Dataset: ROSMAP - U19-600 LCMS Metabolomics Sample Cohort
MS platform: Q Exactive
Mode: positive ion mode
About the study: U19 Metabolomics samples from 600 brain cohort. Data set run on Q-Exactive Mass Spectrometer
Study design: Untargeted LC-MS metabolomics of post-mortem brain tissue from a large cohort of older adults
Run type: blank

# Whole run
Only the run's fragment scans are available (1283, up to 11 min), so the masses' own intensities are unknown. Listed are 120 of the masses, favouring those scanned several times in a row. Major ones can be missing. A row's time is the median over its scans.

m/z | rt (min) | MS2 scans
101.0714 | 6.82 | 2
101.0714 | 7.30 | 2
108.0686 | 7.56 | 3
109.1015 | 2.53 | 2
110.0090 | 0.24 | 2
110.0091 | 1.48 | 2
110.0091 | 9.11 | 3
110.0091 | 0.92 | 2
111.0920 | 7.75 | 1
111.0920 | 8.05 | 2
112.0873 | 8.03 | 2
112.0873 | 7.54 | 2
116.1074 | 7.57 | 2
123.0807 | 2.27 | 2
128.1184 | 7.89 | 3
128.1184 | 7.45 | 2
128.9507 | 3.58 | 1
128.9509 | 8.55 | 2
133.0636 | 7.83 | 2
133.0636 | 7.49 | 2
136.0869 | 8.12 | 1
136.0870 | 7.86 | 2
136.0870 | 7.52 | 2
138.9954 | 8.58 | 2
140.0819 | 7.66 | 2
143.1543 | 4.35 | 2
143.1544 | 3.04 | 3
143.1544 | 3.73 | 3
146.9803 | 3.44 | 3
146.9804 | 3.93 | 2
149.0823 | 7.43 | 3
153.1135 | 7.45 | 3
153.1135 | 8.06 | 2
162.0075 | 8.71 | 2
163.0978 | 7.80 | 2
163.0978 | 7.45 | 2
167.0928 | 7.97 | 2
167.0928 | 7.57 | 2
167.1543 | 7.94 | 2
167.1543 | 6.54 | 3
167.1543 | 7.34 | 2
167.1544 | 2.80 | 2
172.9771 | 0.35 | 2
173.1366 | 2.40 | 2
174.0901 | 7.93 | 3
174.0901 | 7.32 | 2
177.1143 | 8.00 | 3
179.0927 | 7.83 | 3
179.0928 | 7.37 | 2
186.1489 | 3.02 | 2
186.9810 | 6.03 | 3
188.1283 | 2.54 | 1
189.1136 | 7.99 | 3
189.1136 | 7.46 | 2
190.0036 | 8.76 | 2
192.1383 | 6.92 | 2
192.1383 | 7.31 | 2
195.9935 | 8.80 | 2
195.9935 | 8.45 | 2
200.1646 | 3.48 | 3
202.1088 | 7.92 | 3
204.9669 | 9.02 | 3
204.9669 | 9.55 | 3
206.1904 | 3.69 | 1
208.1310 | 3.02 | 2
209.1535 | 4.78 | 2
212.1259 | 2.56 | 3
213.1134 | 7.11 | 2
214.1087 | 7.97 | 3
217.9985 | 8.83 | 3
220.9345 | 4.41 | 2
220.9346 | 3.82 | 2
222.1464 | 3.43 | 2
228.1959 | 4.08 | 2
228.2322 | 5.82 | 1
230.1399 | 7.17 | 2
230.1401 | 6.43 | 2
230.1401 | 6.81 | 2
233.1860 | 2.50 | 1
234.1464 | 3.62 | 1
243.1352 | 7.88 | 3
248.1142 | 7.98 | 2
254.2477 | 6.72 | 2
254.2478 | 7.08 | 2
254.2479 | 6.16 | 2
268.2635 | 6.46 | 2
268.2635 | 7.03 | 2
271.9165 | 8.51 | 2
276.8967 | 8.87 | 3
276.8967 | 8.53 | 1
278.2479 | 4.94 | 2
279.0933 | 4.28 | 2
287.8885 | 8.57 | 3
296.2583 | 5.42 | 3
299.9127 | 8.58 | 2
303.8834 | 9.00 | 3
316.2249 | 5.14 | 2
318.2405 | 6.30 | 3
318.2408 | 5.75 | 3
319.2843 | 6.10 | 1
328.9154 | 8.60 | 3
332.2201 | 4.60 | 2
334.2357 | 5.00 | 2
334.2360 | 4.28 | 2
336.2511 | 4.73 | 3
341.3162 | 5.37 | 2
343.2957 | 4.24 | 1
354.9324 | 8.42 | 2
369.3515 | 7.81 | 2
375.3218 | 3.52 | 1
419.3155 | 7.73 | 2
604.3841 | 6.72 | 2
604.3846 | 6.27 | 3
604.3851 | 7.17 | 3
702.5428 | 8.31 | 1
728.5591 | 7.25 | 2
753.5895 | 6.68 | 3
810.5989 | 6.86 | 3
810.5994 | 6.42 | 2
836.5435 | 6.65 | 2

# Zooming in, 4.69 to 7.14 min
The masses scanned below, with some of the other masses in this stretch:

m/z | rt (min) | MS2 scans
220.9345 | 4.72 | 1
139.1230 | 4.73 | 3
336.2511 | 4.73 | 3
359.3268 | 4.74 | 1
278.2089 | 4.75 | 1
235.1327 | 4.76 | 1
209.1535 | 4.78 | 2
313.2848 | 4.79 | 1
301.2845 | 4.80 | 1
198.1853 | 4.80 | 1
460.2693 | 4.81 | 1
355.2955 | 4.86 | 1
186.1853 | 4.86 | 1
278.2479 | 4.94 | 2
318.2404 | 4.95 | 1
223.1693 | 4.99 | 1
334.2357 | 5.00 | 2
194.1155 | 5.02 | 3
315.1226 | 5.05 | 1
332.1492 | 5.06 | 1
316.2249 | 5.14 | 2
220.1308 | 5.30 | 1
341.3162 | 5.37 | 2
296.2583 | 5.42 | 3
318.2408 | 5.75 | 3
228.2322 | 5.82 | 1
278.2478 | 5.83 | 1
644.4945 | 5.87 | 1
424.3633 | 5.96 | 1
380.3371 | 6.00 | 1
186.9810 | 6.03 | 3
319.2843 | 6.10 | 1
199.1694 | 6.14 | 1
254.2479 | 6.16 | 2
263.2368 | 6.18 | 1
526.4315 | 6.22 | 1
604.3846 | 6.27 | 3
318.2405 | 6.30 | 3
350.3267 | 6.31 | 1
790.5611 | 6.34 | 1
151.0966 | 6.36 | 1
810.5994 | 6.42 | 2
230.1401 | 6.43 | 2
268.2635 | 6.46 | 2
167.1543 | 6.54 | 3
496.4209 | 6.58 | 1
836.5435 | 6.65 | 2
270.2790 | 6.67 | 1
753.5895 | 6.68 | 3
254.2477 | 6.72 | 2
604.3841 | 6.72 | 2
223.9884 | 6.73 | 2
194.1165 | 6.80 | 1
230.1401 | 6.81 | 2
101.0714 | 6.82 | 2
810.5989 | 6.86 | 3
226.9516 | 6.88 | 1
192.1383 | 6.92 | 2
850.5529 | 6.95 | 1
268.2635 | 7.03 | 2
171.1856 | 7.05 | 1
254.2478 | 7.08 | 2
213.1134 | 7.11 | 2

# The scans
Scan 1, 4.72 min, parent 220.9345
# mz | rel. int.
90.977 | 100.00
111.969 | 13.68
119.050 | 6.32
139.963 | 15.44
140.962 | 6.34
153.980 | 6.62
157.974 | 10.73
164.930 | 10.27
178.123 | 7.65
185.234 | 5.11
Reads as inorganic or metal-containing ion.

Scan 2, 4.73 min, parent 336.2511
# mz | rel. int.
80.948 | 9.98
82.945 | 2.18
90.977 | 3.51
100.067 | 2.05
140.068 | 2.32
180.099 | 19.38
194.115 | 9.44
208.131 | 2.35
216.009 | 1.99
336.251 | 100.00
The ion is C18H35NNaO3+. A better scan would help confirm this.
Peak assignments:
140.068 = C5H11NNaO2+ loss of C13H24O
180.099 = C8H15NNaO2+ loss of C10H20O
194.115 = C9H17NNaO2+ loss of C9H18O
208.131 = C10H19NNaO2+ loss of C8H16O
336.251 = precursor
Candidates for C18H35NO3 [M+Na]+, with the chance of each:
N-palmitoylglycine, CCCCCCCCCCCCCCCC(=O)NCC(=O)O: 0.13
2-(dodecanoylamino)-4-methylpentanoic acid, CCCCCCCCCCCC(=O)NC(CC(C)C)C(=O)O: 0.03
GABA-C14:0, CCCCCCCCCCCCCC(=O)NCCCC(=O)O: 0.03
none of these: 0.81

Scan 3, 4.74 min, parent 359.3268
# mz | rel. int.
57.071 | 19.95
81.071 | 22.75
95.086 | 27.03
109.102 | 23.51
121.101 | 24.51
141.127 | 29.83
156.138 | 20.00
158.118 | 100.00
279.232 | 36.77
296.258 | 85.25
Best ion formula, uncertain: C20H43N2O3+.
Peak assignments:
57.071 = C4H9+
81.071 = C6H9+
95.086 = C7H11+
109.102 = C8H13+
121.101 = C9H13+
141.127 = C9H17O+
156.138 = C9H18NO+
158.118 = C8H16NO2+
296.258 = C18H34NO2+

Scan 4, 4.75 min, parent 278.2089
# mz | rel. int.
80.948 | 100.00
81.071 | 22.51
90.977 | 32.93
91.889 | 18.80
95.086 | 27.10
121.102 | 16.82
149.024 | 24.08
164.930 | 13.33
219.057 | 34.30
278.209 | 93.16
The ion is C15H29NNaO2+. Another ion of the same compound would help confirm this. Much of the strong signal is not assigned to this ion.

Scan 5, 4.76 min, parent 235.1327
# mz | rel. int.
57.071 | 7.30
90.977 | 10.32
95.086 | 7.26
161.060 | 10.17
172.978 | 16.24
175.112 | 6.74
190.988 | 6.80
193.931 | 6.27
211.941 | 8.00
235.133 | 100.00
The ion is C14H19O3+. A better scan would help confirm this.

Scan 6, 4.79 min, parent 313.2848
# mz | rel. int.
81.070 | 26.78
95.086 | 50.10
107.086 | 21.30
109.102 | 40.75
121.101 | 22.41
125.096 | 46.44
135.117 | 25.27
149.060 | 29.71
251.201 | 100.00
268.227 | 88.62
Best ion formula, uncertain: C18H37N2O2+. Another ion of the same compound would help confirm this.
Peak assignments:
81.070 = C6H9+
95.086 = C7H11+
107.086 = C8H11+
109.102 = C8H13+
121.101 = C9H13+
125.096 = C8H13O+ loss of C10H24N2O
135.117 = C10H15+
268.227 = C16H30NO2+ loss of C2H7N

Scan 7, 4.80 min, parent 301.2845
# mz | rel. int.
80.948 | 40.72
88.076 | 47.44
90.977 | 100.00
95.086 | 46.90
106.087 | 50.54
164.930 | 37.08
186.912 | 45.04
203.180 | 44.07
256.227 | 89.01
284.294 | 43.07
Best ion formula, uncertain: C17H37N2O2+. A better scan would help confirm this. Much of the strong signal is not assigned to this ion.

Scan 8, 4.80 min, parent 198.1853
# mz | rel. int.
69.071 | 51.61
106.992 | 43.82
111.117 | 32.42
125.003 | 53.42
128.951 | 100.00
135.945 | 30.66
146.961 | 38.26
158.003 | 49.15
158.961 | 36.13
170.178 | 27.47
Reads as inorganic or metal-containing ion. A better scan would help confirm this.

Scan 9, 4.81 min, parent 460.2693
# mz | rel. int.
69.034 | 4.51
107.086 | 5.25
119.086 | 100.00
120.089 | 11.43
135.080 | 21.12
No confident formula. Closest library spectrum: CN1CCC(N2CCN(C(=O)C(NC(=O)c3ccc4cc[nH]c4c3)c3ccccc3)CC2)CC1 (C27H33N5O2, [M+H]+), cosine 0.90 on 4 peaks; too weak to name it.

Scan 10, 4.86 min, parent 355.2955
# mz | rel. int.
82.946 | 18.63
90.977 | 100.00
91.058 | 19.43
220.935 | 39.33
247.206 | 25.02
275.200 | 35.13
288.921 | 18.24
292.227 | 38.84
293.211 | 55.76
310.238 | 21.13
Best ion formula, uncertain: C20H39N2O3+. Another ion of the same compound would help confirm this. Much of the strong signal is not assigned to this ion.

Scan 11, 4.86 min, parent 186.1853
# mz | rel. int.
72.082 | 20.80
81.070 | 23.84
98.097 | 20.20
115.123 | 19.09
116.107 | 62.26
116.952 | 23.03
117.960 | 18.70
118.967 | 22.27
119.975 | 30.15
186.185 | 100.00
The ion is C11H24NO+.

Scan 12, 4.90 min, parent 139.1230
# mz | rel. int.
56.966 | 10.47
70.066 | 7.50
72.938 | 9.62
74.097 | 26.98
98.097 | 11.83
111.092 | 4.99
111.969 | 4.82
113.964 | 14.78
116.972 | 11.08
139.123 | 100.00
Best ion formula, uncertain: C8H15N2+. The call may need more than this one scan.
Peak assignments:
70.066 = C4H8N+ loss of C4H7N
74.097 = C4H12N+ loss of C4H3N
98.097 = C6H12N+ loss of C2H3N
111.092 = C6H11N2+ loss of C2H4
139.123 = precursor

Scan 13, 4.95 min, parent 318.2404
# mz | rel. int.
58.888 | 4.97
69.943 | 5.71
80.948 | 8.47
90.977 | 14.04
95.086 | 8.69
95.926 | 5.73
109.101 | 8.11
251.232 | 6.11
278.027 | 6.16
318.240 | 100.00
The ion is C18H33NNaO2+. Another ion of the same compound would help confirm this.

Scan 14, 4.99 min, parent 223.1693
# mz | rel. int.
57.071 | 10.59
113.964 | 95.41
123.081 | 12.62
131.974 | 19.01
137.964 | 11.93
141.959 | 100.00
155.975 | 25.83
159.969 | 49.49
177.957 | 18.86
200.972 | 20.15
Ion C14H23O2+, likely [M+H]+ of C14H22O2; structure open. Much of the strong signal is not assigned to this ion.

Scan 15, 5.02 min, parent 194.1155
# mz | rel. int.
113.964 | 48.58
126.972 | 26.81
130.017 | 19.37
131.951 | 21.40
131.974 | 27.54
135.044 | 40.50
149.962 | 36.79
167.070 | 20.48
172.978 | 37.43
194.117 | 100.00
Reads as inorganic or metal-containing ion. A better scan would help confirm this.

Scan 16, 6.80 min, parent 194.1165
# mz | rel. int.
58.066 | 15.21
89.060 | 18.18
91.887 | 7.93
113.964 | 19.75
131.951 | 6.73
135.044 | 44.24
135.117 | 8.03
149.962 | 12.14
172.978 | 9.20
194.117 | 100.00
Best ion formula, uncertain: C11H16NO2+.

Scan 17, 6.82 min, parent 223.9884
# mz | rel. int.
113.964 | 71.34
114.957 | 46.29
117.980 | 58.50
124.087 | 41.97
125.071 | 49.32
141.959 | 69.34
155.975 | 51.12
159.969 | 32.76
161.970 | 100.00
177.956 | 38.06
Reads as inorganic or metal-containing ion.

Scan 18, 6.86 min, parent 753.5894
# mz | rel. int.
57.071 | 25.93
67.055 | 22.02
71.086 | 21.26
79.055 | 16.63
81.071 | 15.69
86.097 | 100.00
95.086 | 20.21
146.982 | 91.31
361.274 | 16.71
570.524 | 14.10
Likely the lipid SM 36:1;O2 (C41H83N2O6P, [M+Na]+). A better scan would help confirm this.
Peak assignments:
57.071 = C4H9+
67.055 = C5H7+
71.086 = C5H11+
79.055 = C6H7+
81.071 = C6H9+
86.097 = C5H12N+
95.086 = C7H11+
146.982 = C2H5NaO4P+
570.524 = C36H69NNaO2+ loss of C5H14NO4P

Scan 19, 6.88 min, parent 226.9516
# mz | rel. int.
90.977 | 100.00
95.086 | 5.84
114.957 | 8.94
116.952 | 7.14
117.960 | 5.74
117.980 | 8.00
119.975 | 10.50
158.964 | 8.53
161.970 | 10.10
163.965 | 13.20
Reads as salt cluster ion.

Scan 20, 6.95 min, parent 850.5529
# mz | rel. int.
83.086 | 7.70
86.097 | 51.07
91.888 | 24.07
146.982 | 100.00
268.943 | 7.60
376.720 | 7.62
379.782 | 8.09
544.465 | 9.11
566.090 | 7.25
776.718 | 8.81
No confident formula. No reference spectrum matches.

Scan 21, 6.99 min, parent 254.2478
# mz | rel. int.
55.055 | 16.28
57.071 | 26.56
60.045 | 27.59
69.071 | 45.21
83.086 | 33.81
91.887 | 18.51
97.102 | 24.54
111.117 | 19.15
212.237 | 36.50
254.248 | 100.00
Ion C16H32NO+, likely [M+H]+ of C16H31NO; structure open.
Peak assignments:
55.055 = C4H7+ loss of C12H25NO
57.071 = C4H9+ loss of C12H23NO
60.045 = C2H6NO+ loss of C14H26
69.071 = C5H9+ loss of C11H23NO
83.086 = C6H11+ loss of C10H21NO
97.102 = C7H13+ loss of C9H19NO
111.117 = C8H15+ loss of C8H17NO
212.237 = C14H30N+ loss of C2H2O
254.248 = precursor

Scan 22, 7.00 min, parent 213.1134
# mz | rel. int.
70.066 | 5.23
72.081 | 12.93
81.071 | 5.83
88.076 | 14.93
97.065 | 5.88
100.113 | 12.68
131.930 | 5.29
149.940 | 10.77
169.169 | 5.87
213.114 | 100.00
Best ion formula, uncertain: C12H13N4+. Another ion of the same compound would help confirm this.

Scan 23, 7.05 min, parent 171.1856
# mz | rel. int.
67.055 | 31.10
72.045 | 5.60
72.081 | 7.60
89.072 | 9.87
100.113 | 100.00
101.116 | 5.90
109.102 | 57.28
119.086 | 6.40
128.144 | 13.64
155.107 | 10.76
Ion C10H23N2+, likely [M+H]+ of C10H22N2; structure open.
Peak assignments:
67.055 = C5H7+
72.081 = C4H10N+ loss of C6H13N
100.113 = C6H14N+ loss of C4H9N
128.144 = C8H18N+ loss of C2H5N

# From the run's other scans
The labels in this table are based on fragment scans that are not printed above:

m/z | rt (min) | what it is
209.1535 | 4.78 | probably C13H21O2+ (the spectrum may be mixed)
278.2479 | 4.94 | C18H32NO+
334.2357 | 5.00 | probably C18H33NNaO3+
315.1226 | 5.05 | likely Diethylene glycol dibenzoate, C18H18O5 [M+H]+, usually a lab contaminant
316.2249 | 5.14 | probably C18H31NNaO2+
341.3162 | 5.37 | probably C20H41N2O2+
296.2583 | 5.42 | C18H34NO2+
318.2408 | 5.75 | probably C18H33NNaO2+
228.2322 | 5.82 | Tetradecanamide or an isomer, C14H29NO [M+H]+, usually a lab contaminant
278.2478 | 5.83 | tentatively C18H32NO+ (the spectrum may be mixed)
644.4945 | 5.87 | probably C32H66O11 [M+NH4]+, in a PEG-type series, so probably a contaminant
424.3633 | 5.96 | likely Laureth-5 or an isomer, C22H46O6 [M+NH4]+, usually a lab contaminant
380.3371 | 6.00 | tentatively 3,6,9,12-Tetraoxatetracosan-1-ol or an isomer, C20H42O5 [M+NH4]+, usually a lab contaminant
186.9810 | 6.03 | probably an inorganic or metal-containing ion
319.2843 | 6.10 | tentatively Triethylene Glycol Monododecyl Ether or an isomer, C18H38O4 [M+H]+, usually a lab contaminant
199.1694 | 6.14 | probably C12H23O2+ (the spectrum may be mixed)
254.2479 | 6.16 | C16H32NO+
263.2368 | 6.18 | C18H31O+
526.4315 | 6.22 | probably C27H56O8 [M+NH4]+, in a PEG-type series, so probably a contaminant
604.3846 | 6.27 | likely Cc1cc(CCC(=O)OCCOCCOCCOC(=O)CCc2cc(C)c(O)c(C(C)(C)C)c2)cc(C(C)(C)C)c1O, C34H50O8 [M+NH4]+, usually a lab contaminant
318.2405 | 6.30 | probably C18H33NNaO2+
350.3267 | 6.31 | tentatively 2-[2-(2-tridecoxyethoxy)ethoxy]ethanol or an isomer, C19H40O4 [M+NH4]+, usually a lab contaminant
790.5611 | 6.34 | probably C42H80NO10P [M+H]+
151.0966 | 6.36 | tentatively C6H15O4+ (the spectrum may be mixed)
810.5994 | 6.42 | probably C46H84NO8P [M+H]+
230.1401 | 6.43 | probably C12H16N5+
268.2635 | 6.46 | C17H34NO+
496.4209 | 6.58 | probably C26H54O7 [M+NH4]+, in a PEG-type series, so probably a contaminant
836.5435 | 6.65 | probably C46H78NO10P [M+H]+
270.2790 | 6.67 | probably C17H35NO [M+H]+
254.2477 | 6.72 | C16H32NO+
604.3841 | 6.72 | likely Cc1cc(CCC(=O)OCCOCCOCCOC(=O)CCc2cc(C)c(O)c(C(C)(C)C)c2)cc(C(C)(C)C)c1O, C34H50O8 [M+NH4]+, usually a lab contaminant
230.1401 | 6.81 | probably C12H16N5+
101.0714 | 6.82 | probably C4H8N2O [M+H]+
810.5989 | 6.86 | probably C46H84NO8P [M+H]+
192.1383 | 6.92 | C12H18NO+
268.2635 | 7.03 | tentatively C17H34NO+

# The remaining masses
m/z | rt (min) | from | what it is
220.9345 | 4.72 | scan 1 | probably an inorganic or metal-containing ion
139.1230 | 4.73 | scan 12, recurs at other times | tentatively C8H15N2+ (perhaps background, or a peak's tail)
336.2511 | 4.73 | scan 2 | probably C18H35NNaO3+
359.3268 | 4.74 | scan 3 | tentatively C20H43N2O3+
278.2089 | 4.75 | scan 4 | probably C15H29NNaO2+ (the spectrum may be mixed)
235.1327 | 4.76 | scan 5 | probably C14H19O3+
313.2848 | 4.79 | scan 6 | tentatively C18H37N2O2+
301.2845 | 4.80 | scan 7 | tentatively C17H37N2O2+ (the spectrum may be mixed)
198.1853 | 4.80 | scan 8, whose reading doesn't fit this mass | no label
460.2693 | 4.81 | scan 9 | no label
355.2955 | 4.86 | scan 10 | tentatively C20H39N2O3+ (the spectrum may be mixed)
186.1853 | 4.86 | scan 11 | probably C11H24NO+
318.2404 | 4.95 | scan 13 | probably C18H33NNaO2+
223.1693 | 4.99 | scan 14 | probably C14H22O2 [M+H]+ (the spectrum may be mixed)
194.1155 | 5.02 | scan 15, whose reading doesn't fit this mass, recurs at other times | no label (perhaps background, or a peak's tail)
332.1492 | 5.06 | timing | probably [M+NH4]+ of the molecule that gives 315.1226 (likely Diethylene glycol dibenzoate), usually a lab contaminant
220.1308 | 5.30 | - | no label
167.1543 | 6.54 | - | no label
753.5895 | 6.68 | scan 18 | likely SM 36:1;O2, C41H83N2O6P [M+Na]+
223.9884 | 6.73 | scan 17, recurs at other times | probably an inorganic or metal-containing ion (perhaps background, or a peak's tail)
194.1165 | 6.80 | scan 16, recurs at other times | tentatively C11H16NO2+ (perhaps background, or a peak's tail)
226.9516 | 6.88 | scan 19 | probably a salt cluster ion
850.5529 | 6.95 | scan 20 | no label
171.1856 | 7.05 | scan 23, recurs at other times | probably C10H22N2 [M+H]+ (perhaps background, or a peak's tail)
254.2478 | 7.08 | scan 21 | probably C16H31NO [M+H]+
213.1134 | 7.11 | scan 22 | tentatively C12H13N4+

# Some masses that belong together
- At 5.05 min, 2 masses probably come from one molecule, likely Diethylene glycol dibenzoate (C18H18O5), usually a lab contaminant: 315.1226 [M+H]+ and 332.1492 [M+NH4]+.